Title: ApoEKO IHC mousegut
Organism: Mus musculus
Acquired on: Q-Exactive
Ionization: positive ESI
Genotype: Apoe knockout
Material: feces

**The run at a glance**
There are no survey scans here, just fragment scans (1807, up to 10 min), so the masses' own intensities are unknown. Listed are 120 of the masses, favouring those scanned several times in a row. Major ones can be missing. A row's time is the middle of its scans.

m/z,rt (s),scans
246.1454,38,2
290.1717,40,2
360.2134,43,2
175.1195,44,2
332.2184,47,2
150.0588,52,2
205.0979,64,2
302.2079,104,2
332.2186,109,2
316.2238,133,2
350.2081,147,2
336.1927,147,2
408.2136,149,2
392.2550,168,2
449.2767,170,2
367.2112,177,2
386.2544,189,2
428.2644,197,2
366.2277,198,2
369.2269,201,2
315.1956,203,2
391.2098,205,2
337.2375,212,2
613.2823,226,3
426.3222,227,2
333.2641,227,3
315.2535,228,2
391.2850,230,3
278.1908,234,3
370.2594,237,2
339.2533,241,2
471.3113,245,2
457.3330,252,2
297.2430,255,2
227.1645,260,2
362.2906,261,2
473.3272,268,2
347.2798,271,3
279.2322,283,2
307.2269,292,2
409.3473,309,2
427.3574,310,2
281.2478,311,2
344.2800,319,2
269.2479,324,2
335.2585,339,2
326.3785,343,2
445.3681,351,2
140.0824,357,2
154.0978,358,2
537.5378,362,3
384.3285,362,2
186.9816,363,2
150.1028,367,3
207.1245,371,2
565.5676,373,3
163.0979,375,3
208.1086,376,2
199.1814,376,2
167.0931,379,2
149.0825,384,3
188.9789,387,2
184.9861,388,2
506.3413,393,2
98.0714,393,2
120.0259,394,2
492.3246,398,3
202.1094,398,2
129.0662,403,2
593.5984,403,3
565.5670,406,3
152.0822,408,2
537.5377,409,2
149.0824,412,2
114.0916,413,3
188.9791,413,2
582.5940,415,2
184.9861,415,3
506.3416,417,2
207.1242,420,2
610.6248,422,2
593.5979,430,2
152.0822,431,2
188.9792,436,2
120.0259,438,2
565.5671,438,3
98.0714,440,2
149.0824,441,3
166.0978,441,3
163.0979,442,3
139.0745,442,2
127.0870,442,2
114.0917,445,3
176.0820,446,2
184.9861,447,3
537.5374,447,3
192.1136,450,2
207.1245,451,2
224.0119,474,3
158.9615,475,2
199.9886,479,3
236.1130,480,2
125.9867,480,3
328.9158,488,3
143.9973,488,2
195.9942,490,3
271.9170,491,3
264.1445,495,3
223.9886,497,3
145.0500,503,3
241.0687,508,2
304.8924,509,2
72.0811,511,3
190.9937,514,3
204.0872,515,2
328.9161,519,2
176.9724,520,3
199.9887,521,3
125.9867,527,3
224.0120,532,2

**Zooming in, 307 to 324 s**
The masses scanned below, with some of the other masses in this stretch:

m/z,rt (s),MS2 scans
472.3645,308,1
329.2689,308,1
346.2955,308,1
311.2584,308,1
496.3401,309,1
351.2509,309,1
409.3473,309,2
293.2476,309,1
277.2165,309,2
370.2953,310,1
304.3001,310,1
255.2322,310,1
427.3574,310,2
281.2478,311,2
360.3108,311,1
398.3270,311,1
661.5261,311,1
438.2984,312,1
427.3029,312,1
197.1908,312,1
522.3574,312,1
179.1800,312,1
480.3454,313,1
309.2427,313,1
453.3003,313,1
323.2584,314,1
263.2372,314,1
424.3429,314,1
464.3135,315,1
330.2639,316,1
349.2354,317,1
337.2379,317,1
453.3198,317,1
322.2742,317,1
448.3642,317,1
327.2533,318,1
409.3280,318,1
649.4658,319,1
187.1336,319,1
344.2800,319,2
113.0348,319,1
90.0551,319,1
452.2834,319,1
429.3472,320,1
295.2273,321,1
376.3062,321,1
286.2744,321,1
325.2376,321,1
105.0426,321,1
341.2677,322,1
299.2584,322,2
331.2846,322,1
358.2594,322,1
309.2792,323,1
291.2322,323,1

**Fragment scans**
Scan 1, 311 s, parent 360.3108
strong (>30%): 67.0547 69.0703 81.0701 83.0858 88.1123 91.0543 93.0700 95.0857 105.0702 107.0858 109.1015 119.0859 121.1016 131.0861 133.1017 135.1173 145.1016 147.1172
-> Best ion formula, uncertain: C20H42NO4+. (p = 0.82).
Annotated peaks:
m/z 147.1172 C11H15+
m/z 145.1016 C11H13+
m/z 135.1173 C10H15+
m/z 133.1017 C10H13+
m/z 131.0861 C10H11+
m/z 121.1016 C9H13+
m/z 119.0859 C9H11+
m/z 109.1015 C8H13+
m/z 107.0858 C8H11+
m/z 105.0702 C8H9+
m/z 95.0857 C7H11+
m/z 93.0700 C7H9+
m/z 91.0543 C7H7+
m/z 83.0858 C6H11+
m/z 81.0701 C6H9+
m/z 69.0703 C5H9+
m/z 67.0547 C5H7+

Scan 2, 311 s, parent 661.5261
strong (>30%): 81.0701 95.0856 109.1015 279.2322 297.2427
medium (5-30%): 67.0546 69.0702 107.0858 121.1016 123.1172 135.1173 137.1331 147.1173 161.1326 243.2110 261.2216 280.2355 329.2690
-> Formula candidates: C37H73O9+, score 0.87. If right, neutral C37H72O9, [M+H]+. If C37H73O9+: peaks explained: 329.2690 C19H37O4+, 297.2427 C18H33O3+, 279.2322 C18H31O2+, 261.2216 C18H29O+, 243.2110 C18H27+, 161.1326 C12H17+, 147.1173 C11H15+, 137.1331 C10H17+, 135.1173 C10H15+, 123.1172 C9H15+, 121.1016 C9H13+, 109.1015 C8H13+, 107.0858 C8H11+, 95.0856 C7H11+, 81.0701 C6H9+, 69.0702 C5H9+, 67.0546 C5H7+.

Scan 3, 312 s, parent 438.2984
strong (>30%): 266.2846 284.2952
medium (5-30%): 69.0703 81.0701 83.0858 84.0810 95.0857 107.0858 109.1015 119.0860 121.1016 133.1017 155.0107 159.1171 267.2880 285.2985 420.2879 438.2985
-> Likely the lipid LPE O-16:1 (C21H44NO6P, [M+H]+). (p = 0.90).
Annotated peaks:
m/z 438.2985 precursor
m/z 420.2879 C21H43NO5P+ loss of H2O
m/z 284.2952 C18H38NO+
m/z 266.2846 C18H36N+
m/z 159.1171 C12H15+
m/z 155.0107 C3H8O5P+
m/z 133.1017 C10H13+
m/z 121.1016 C9H13+
m/z 119.0860 C9H11+
m/z 109.1015 C8H13+
m/z 107.0858 C8H11+
m/z 95.0857 C7H11+
m/z 84.0810 C5H10N+
m/z 83.0858 C6H11+
m/z 81.0701 C6H9+
m/z 69.0703 C5H9+

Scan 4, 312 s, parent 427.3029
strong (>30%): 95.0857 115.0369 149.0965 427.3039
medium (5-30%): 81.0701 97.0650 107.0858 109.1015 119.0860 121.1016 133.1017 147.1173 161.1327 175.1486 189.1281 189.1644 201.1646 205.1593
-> C22H44NaO6+; most likely C22H44O6 as [M+Na]+. No structure assigned. This scan alone may not settle the call. (p = 0.88).
Annotated peaks:
m/z 427.3039 precursor
m/z 205.1593 C14H21O+
m/z 201.1646 C15H21+
m/z 189.1644 C14H21+
m/z 189.1281 C13H17O+
m/z 175.1486 C13H19+
m/z 161.1327 C12H17+
m/z 149.0965 C10H13O+
m/z 147.1173 C11H15+
m/z 133.1017 C10H13+
m/z 121.1016 C9H13+
m/z 119.0860 C9H11+
m/z 115.0369 C3H8NaO3+
m/z 109.1015 C8H13+
m/z 107.0858 C8H11+
m/z 97.0650 C6H9O+
m/z 95.0857 C7H11+
m/z 81.0701 C6H9+

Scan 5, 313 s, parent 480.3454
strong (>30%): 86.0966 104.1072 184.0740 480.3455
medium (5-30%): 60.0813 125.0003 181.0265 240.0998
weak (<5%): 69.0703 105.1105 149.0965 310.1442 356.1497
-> Ion formula C24H51NO6P+; adduct and structure open. (p = 1.00).
Annotated peaks:
m/z 480.3455 precursor
m/z 240.0998 C8H19NO5P+
m/z 184.0740 C5H15NO4P+
m/z 181.0265 C5H10O5P+
m/z 125.0003 C2H6O4P+
m/z 104.1072 C5H14NO+
m/z 86.0966 C5H12N+
m/z 60.0813 C3H10N+

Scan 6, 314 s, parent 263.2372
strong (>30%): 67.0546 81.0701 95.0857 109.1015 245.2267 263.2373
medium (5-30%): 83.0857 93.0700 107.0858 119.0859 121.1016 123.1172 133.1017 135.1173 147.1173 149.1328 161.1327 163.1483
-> Ion formula C18H31O+; adduct and structure open. (p = 1.00).
Annotated peaks:
m/z 263.2373 precursor
m/z 245.2267 C18H29+ loss of H2O
m/z 163.1483 C12H19+
m/z 161.1327 C12H17+
m/z 149.1328 C11H17+
m/z 147.1173 C11H15+
m/z 135.1173 C10H15+
m/z 133.1017 C10H13+
m/z 123.1172 C9H15+
m/z 121.1016 C9H13+
m/z 119.0859 C9H11+
m/z 109.1015 C8H13+
m/z 107.0858 C8H11+
m/z 95.0857 C7H11+
m/z 93.0700 C7H9+
m/z 83.0857 C6H11+
m/z 81.0701 C6H9+
m/z 67.0546 C5H7+

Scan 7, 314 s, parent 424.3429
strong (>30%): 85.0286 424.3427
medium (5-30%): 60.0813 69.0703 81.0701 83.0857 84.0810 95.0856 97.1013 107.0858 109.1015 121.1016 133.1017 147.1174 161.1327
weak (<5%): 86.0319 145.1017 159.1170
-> Ion formula C25H46NO4+; adduct and structure open. (p = 1.00). Likely class: Fatty Acyls.
Annotated peaks:
m/z 424.3427 precursor
m/z 161.1327 C12H17+
m/z 159.1170 C12H15+
m/z 147.1174 C11H15+
m/z 145.1017 C11H13+
m/z 133.1017 C10H13+
m/z 121.1016 C9H13+
m/z 109.1015 C8H13+
m/z 107.0858 C8H11+
m/z 97.1013 C7H13+
m/z 95.0856 C7H11+
m/z 85.0286 C4H5O2+
m/z 84.0810 C5H10N+
m/z 83.0857 C6H11+
m/z 81.0701 C6H9+
m/z 69.0703 C5H9+
m/z 60.0813 C3H10N+

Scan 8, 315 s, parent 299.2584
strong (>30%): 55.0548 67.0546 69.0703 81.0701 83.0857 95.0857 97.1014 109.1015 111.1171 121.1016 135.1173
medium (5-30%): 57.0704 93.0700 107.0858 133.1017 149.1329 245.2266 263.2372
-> Ion formula C18H35O3+; adduct and structure open. (p = 1.00).
Annotated peaks:
m/z 263.2372 C18H31O+ loss of 2 H2O
m/z 245.2266 C18H29+ loss of 3 H2O
m/z 149.1329 C11H17+
m/z 135.1173 C10H15+
m/z 133.1017 C10H13+
m/z 121.1016 C9H13+
m/z 111.1171 C8H15+
m/z 109.1015 C8H13+
m/z 107.0858 C8H11+
m/z 97.1014 C7H13+
m/z 95.0857 C7H11+
m/z 93.0700 C7H9+
m/z 83.0857 C6H11+
m/z 81.0701 C6H9+
m/z 69.0703 C5H9+
m/z 67.0546 C5H7+
m/z 57.0704 C4H9+
m/z 55.0548 C4H7+

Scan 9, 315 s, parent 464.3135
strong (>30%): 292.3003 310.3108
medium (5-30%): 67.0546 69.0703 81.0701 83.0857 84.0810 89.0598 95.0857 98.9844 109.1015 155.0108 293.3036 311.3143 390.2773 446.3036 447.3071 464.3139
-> C23H47NO6P+; most likely C23H46NO6P as [M+H]+. No structure assigned. (p = 0.96).
Annotated peaks:
m/z 464.3139 precursor
m/z 446.3036 C23H45NO5P+ loss of H2O
m/z 390.2773 C20H41NO4P+ loss of C3H6O2
m/z 310.3108 C20H40NO+
m/z 292.3003 C20H38N+
m/z 155.0108 C3H8O5P+
m/z 109.1015 C8H13+
m/z 98.9844 H4O4P+
m/z 95.0857 C7H11+
m/z 84.0810 C5H10N+
m/z 83.0857 C6H11+
m/z 81.0701 C6H9+
m/z 69.0703 C5H9+
m/z 67.0546 C5H7+
Candidates for C23H46NO6P [M+H]+, with the chance of each:
CCCCCC=CCC=CCCCCCCCCNCCOP(=O)(O)OCC(O)CO (in silico) 13%
not listed 87%

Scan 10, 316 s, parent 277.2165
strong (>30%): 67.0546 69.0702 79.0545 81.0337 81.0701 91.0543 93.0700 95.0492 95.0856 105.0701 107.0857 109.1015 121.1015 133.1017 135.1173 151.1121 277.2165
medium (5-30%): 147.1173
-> Ion formula C18H29O2+; adduct and structure open. (p = 1.00).
Annotated peaks:
m/z 277.2165 precursor
m/z 151.1121 C10H15O+
m/z 147.1173 C11H15+
m/z 135.1173 C10H15+
m/z 133.1017 C10H13+
m/z 121.1015 C9H13+
m/z 109.1015 C8H13+
m/z 107.0857 C8H11+
m/z 105.0701 C8H9+
m/z 95.0856 C7H11+
m/z 95.0492 C6H7O+
m/z 93.0700 C7H9+
m/z 91.0543 C7H7+
m/z 81.0701 C6H9+
m/z 81.0337 C5H5O+
m/z 79.0545 C6H7+
m/z 69.0702 C5H9+
m/z 67.0546 C5H7+

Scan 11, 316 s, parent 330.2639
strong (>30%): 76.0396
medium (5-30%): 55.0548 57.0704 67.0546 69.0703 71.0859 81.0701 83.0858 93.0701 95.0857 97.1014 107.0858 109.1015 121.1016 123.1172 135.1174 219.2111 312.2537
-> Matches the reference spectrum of 3-hydroxyhexadecanoyl glycine. Formula C18H35NO4, ion [M+H]+, structure CCCCCCCCCCCCCC(O)CC(=O)NCC(=O)O. Chain, branch and double-bond positions are not determined.
Annotated peaks:
m/z 312.2537 C18H34NO3+ loss of H2O
m/z 219.2111 C16H27+
m/z 135.1174 C10H15+
m/z 123.1172 C9H15+
m/z 121.1016 C9H13+
m/z 109.1015 C8H13+
m/z 107.0858 C8H11+
m/z 97.1014 C7H13+
m/z 95.0857 C7H11+
m/z 93.0701 C7H9+
m/z 83.0858 C6H11+
m/z 81.0701 C6H9+
m/z 76.0396 C2H6NO2+
m/z 71.0859 C5H11+
m/z 69.0703 C5H9+
m/z 67.0546 C5H7+
m/z 57.0704 C4H9+
m/z 55.0548 C4H7+

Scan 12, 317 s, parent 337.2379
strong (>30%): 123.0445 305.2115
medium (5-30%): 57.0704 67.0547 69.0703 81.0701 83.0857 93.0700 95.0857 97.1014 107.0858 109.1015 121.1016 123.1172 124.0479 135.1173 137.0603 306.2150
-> C20H33O4+; most likely C20H32O4 as [M+H]+. No structure assigned. (p = 0.98).
Annotated peaks:
m/z 305.2115 C19H29O3+ loss of CH4O
m/z 137.0603 C8H9O2+
m/z 135.1173 C10H15+
m/z 123.1172 C9H15+
m/z 123.0445 C7H7O2+
m/z 121.1016 C9H13+
m/z 109.1015 C8H13+
m/z 107.0858 C8H11+
m/z 97.1014 C7H13+
m/z 95.0857 C7H11+
m/z 93.0700 C7H9+
m/z 83.0857 C6H11+
m/z 81.0701 C6H9+
m/z 69.0703 C5H9+
m/z 67.0547 C5H7+
m/z 57.0704 C4H9+
Candidates for C20H32O4 [M+H]+, with the chance of each:
COC(=O)CCCCCCCCCCCCc1cc(O)cc(O)c1 (in silico) 12%
not listed 88%

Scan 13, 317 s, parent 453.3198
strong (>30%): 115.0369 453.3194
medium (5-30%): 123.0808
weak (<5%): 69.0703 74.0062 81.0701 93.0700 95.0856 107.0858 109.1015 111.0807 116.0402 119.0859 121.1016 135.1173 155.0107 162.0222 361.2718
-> Best ion formula, uncertain: C24H46NaO6+. (p = 0.54).
Annotated peaks:
m/z 453.3194 precursor
m/z 361.2718 C21H38NaO3+ loss of C3H8O3
m/z 123.0808 C8H11O+
m/z 115.0369 C3H8NaO3+
m/z 111.0807 C7H11O+
m/z 109.1015 C8H13+
m/z 107.0858 C8H11+
m/z 95.0856 C7H11+
m/z 81.0701 C6H9+

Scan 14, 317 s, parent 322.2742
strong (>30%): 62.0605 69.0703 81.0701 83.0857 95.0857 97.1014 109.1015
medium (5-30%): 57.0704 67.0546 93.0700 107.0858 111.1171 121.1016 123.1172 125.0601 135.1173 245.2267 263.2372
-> Level 3: NAE 18:3 | C20H35NO2 | [M+H]+.
Annotated peaks:
m/z 263.2372 C18H31O+ loss of C2H5NO
m/z 245.2267 C18H29+ loss of C2H7NO2
m/z 135.1173 C10H15+
m/z 125.0601 C7H9O2+
m/z 123.1172 C9H15+
m/z 121.1016 C9H13+
m/z 111.1171 C8H15+
m/z 109.1015 C8H13+
m/z 107.0858 C8H11+
m/z 97.1014 C7H13+
m/z 95.0857 C7H11+
m/z 93.0700 C7H9+
m/z 83.0857 C6H11+
m/z 81.0701 C6H9+
m/z 69.0703 C5H9+
m/z 67.0546 C5H7+
m/z 62.0605 C2H8NO+
m/z 57.0704 C4H9+

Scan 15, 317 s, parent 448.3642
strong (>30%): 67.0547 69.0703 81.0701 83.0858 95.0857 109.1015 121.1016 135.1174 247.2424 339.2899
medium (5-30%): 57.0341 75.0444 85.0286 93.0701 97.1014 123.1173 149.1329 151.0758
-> Best ion formula, uncertain: C24H50NO6+. (p = 0.68).
Annotated peaks:
m/z 339.2899 C21H39O3+
m/z 151.0758 C9H11O2+
m/z 149.1329 C11H17+
m/z 135.1174 C10H15+
m/z 123.1173 C9H15+
m/z 121.1016 C9H13+
m/z 109.1015 C8H13+
m/z 97.1014 C7H13+
m/z 95.0857 C7H11+
m/z 93.0701 C7H9+
m/z 85.0286 C4H5O2+
m/z 83.0858 C6H11+
m/z 81.0701 C6H9+
m/z 75.0444 C3H7O2+
m/z 69.0703 C5H9+
m/z 67.0547 C5H7+
m/z 57.0341 C3H5O+

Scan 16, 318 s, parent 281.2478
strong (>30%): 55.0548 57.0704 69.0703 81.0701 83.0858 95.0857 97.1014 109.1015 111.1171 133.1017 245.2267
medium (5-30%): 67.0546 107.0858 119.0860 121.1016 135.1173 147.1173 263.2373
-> Ion formula C18H33O2+; adduct and structure open. (p = 1.00).
Annotated peaks:
m/z 263.2373 C18H31O+ loss of H2O
m/z 245.2267 C18H29+ loss of 2 H2O
m/z 147.1173 C11H15+
m/z 135.1173 C10H15+
m/z 133.1017 C10H13+
m/z 121.1016 C9H13+
m/z 119.0860 C9H11+
m/z 111.1171 C8H15+
m/z 109.1015 C8H13+
m/z 107.0858 C8H11+
m/z 97.1014 C7H13+
m/z 95.0857 C7H11+
m/z 83.0858 C6H11+
m/z 81.0701 C6H9+
m/z 69.0703 C5H9+
m/z 67.0546 C5H7+
m/z 57.0704 C4H9+
m/z 55.0548 C4H7+

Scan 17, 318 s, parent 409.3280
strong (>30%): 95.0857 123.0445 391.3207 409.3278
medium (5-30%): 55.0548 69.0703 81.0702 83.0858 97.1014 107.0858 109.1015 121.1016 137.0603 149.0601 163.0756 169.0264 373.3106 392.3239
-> Low-mass fragments fit 137.0603 C8H9O2+, 123.0445 C7H7O2+, 121.1016 C9H13+, 109.1015 C8H13+, 107.0858 C8H11+, 97.1014 C7H13+, 95.0857 C7H11+, 83.0858 C6H11+, 81.0702 C6H9+, 69.0703 C5H9+, 55.0548 C4H7+.

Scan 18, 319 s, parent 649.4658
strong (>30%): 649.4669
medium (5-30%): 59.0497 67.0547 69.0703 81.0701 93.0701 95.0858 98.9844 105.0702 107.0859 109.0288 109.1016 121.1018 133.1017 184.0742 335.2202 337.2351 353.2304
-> Low-mass fragments fit 133.1017 C10H13+, 121.1018 C9H13+, 109.1016 C8H13+, 109.0288 C6H5O2+, 107.0859 C8H11+, 105.0702 C8H9+, 95.0858 C7H11+, 93.0701 C7H9+, 81.0701 C6H9+, 69.0703 C5H9+, 67.0547 C5H7+, 59.0497 C3H7O+.

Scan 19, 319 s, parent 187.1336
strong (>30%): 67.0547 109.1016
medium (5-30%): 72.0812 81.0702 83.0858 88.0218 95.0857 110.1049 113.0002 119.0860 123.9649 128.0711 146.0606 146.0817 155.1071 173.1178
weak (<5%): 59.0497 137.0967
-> C10H19O3+; most likely C10H18O3 as [M+H]+. No structure assigned. (p = 0.78).
Annotated peaks:
m/z 173.1178 C9H17O3+ loss of CH2
m/z 155.1071 C9H15O2+ loss of CH4O
m/z 137.0967 C9H13O+
m/z 119.0860 C9H11+
m/z 109.1016 C8H13+ loss of C2H6O3
m/z 95.0857 C7H11+ loss of C3H8O3
m/z 83.0858 C6H11+
m/z 81.0702 C6H9+
m/z 67.0547 C5H7+
m/z 59.0497 C3H7O+
Candidates for C10H18O3 [M+H]+, with the chance of each:
Methyl 9-oxononanoate, COC(=O)CCCCCCCC=O 23%
not listed 77%

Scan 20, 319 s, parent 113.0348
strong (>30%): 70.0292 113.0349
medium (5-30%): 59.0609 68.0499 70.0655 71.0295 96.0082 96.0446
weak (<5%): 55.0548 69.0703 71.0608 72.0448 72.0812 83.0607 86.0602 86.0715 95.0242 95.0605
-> Tentatively Uracil, O=c1cc[nH]c(=O)[nH]1 (C4H4N2O2, [M+H]+).

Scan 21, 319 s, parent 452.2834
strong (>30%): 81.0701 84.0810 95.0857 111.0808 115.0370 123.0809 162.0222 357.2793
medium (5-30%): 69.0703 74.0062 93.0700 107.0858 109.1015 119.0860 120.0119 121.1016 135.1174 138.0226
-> Best ion formula, uncertain: C25H42NO4S+. This scan alone may not settle the call. (p = 0.72).
Annotated peaks:
m/z 357.2793 C24H37O2+ loss of CH5NO2S
m/z 162.0222 C5H8NO3S+
m/z 138.0226 C3H8NO3S+
m/z 135.1174 C10H15+
m/z 123.0809 C8H11O+
m/z 121.1016 C9H13+
m/z 120.0119 C3H6NO2S+
m/z 119.0860 C9H11+
m/z 111.0808 C7H11O+
m/z 109.1015 C8H13+
m/z 107.0858 C8H11+
m/z 95.0857 C7H11+
m/z 93.0700 C7H9+
m/z 84.0810 C5H10N+
m/z 81.0701 C6H9+
m/z 74.0062 C2H4NS+
m/z 69.0703 C5H9+

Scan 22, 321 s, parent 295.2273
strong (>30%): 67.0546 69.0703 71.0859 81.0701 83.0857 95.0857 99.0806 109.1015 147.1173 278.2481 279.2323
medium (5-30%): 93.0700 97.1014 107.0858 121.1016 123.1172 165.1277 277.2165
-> Ion formula C18H31O3+; adduct and structure open. (p = 1.00).
Annotated peaks:
m/z 277.2165 C18H29O2+ loss of H2O
m/z 165.1277 C11H17O+
m/z 147.1173 C11H15+
m/z 123.1172 C9H15+
m/z 121.1016 C9H13+
m/z 109.1015 C8H13+
m/z 107.0858 C8H11+
m/z 99.0806 C6H11O+
m/z 97.1014 C7H13+
m/z 95.0857 C7H11+
m/z 93.0700 C7H9+
m/z 83.0857 C6H11+
m/z 81.0701 C6H9+
m/z 71.0859 C5H11+
m/z 69.0703 C5H9+
m/z 67.0546 C5H7+

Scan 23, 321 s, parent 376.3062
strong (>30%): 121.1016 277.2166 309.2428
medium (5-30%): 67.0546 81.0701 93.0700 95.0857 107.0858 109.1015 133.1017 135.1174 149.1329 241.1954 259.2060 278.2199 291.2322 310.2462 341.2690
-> C20H42NO5+; most likely C20H38O5 as [M+NH4]+. No structure assigned. (p = 0.98).
Annotated peaks:
m/z 341.2690 C20H37O4+ loss of H2O + NH3
m/z 309.2428 C19H33O3+
m/z 291.2322 C19H31O2+
m/z 277.2166 C18H29O2+
m/z 259.2060 C18H27O+
m/z 149.1329 C11H17+
m/z 135.1174 C10H15+
m/z 133.1017 C10H13+
m/z 121.1016 C9H13+
m/z 109.1015 C8H13+
m/z 107.0858 C8H11+
m/z 95.0857 C7H11+
m/z 93.0700 C7H9+
m/z 81.0701 C6H9+
m/z 67.0546 C5H7+

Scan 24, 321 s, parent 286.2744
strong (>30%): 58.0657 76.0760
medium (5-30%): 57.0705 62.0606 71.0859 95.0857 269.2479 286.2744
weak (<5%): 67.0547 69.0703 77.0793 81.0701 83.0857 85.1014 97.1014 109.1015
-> [M+H]+ of C17H35NO2; a weak lead is N-(2-hydroxypropyl)tetradecanamide, CCCCCCCCCCCCCC(=O)NCC(C)O or something close to it. (p = 0.57).
Annotated peaks:
m/z 286.2744 precursor
m/z 269.2479 C17H33O2+ loss of NH3
m/z 95.0857 C7H11+
m/z 81.0701 C6H9+
m/z 76.0760 C3H10NO+
m/z 71.0859 C5H11+
m/z 62.0606 C2H8NO+
m/z 58.0657 C3H8N+
m/z 57.0705 C4H9+

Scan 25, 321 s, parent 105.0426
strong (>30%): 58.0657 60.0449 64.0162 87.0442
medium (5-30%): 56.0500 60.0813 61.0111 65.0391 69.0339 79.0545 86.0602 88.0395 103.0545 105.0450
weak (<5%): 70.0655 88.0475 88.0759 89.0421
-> Ion formula C4H6N2Na+; adduct and structure open. Another ion of the same compound would help confirm this. Much of the strong signal is not assigned to this ion.

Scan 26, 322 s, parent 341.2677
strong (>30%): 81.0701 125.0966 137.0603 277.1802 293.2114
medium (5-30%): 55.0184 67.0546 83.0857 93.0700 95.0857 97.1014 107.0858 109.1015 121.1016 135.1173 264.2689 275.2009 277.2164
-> Comes out with scan 23, and the two masses fit one molecule, C20H38O5, as [M+NH4]+ there and [M+H-H2O]+ here. That would make the ion C20H37O4+.
Annotated peaks:
m/z 293.2114 C18H29O3+
m/z 277.2164 C18H29O2+
m/z 275.2009 C18H27O2+
m/z 137.0603 C8H9O2+
m/z 135.1173 C10H15+
m/z 125.0966 C8H13O+
m/z 121.1016 C9H13+
m/z 109.1015 C8H13+
m/z 107.0858 C8H11+
m/z 97.1014 C7H13+
m/z 95.0857 C7H11+
m/z 93.0700 C7H9+
m/z 83.0857 C6H11+
m/z 81.0701 C6H9+
m/z 67.0546 C5H7+
m/z 55.0184 C3H3O+

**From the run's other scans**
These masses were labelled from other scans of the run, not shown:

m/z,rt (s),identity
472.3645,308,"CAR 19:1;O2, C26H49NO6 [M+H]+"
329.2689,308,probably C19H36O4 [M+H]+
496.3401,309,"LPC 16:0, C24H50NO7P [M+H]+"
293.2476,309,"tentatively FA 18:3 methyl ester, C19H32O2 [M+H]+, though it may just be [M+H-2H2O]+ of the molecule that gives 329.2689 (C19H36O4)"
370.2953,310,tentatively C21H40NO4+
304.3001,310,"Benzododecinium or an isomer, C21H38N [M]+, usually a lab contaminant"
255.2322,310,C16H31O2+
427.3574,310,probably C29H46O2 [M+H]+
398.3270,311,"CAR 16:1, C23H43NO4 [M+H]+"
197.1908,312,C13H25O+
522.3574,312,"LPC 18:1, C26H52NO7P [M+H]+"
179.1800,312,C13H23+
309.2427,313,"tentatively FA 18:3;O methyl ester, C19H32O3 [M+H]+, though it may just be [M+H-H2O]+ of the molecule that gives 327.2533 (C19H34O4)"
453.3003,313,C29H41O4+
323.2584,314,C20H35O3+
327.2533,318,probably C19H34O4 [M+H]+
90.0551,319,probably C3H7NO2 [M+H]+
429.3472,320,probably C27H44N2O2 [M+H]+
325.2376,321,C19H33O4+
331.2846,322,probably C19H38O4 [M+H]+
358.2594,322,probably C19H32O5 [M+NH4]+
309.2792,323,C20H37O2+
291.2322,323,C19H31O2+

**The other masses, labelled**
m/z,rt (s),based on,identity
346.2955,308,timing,probably [M+NH4]+ of the molecule that gives 329.2689 (C19H36O4)
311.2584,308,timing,probably [M+H-H2O]+ of the molecule that gives 329.2689 (C19H36O4)
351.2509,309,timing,probably [M+Na]+ of the molecule that gives 329.2689 (C19H36O4)
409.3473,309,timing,probably [M+H-H2O]+ of the molecule that gives 427.3574 (C29H46O2)
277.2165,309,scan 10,C18H29O2+
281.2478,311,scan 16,C18H33O2+
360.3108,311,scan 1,tentatively C20H42NO4+
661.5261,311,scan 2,not assigned
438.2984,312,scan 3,"likely LPE O-16:1, C21H44NO6P [M+H]+"
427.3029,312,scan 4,probably C22H44O6 [M+Na]+
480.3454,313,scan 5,C24H51NO6P+
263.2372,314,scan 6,C18H31O+
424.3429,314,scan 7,C25H46NO4+
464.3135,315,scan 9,probably C23H46NO6P [M+H]+
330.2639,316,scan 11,"putatively 3-hydroxyhexadecanoyl glycine or an isomer, C18H35NO4 [M+H]+"
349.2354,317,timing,probably [M+Na]+ of the molecule that gives 327.2533 (C19H34O4)
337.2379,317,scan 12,probably C20H32O4 [M+H]+
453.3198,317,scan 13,tentatively C24H46NaO6+
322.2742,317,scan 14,"NAE 18:3, C20H35NO2 [M+H]+"
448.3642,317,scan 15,tentatively C24H50NO6+
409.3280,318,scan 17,not assigned
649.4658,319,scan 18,not assigned
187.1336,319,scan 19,probably C10H18O3 [M+H]+
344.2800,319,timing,probably [M+NH4]+ of the molecule that gives 327.2533 (C19H34O4)
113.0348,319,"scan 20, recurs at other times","tentatively Uracil, C4H4N2O2 [M+H]+ (perhaps background, or a peak's tail)"
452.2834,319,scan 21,tentatively C25H42NO4S+
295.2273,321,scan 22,C18H31O3+
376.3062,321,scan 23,probably C20H38O5 [M+NH4]+
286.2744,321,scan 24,"tentatively N-(2-hydroxypropyl)tetradecanamide or an isomer, C17H35NO2 [M+H]+, usually a lab contaminant"
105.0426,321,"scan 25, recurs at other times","probably C4H6N2Na+ (the spectrum may be mixed) (perhaps background, or a peak's tail)"
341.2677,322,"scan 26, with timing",probably [M+H-H2O]+ of the molecule that gives 376.3062 (C20H38O5)
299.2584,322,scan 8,C18H35O3+

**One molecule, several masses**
- At 308 s, 4 masses probably come from one molecule, C19H36O4: 329.2689 [M+H]+, 351.2509 [M+Na]+, 346.2955 [M+NH4]+ and 311.2584 [M+H-H2O]+.
- At 310 s, 2 masses probably come from one molecule, C29H46O2: 427.3574 [M+H]+ and 409.3473 [M+H-H2O]+.
- At 318 s, 3 masses probably come from one molecule, C19H34O4: 327.2533 [M+H]+, 349.2354 [M+Na]+ and 344.2800 [M+NH4]+.
- At 321 s, 2 masses probably come from one molecule, C20H38O5: 376.3062 [M+NH4]+ and 341.2677 [M+H-H2O]+.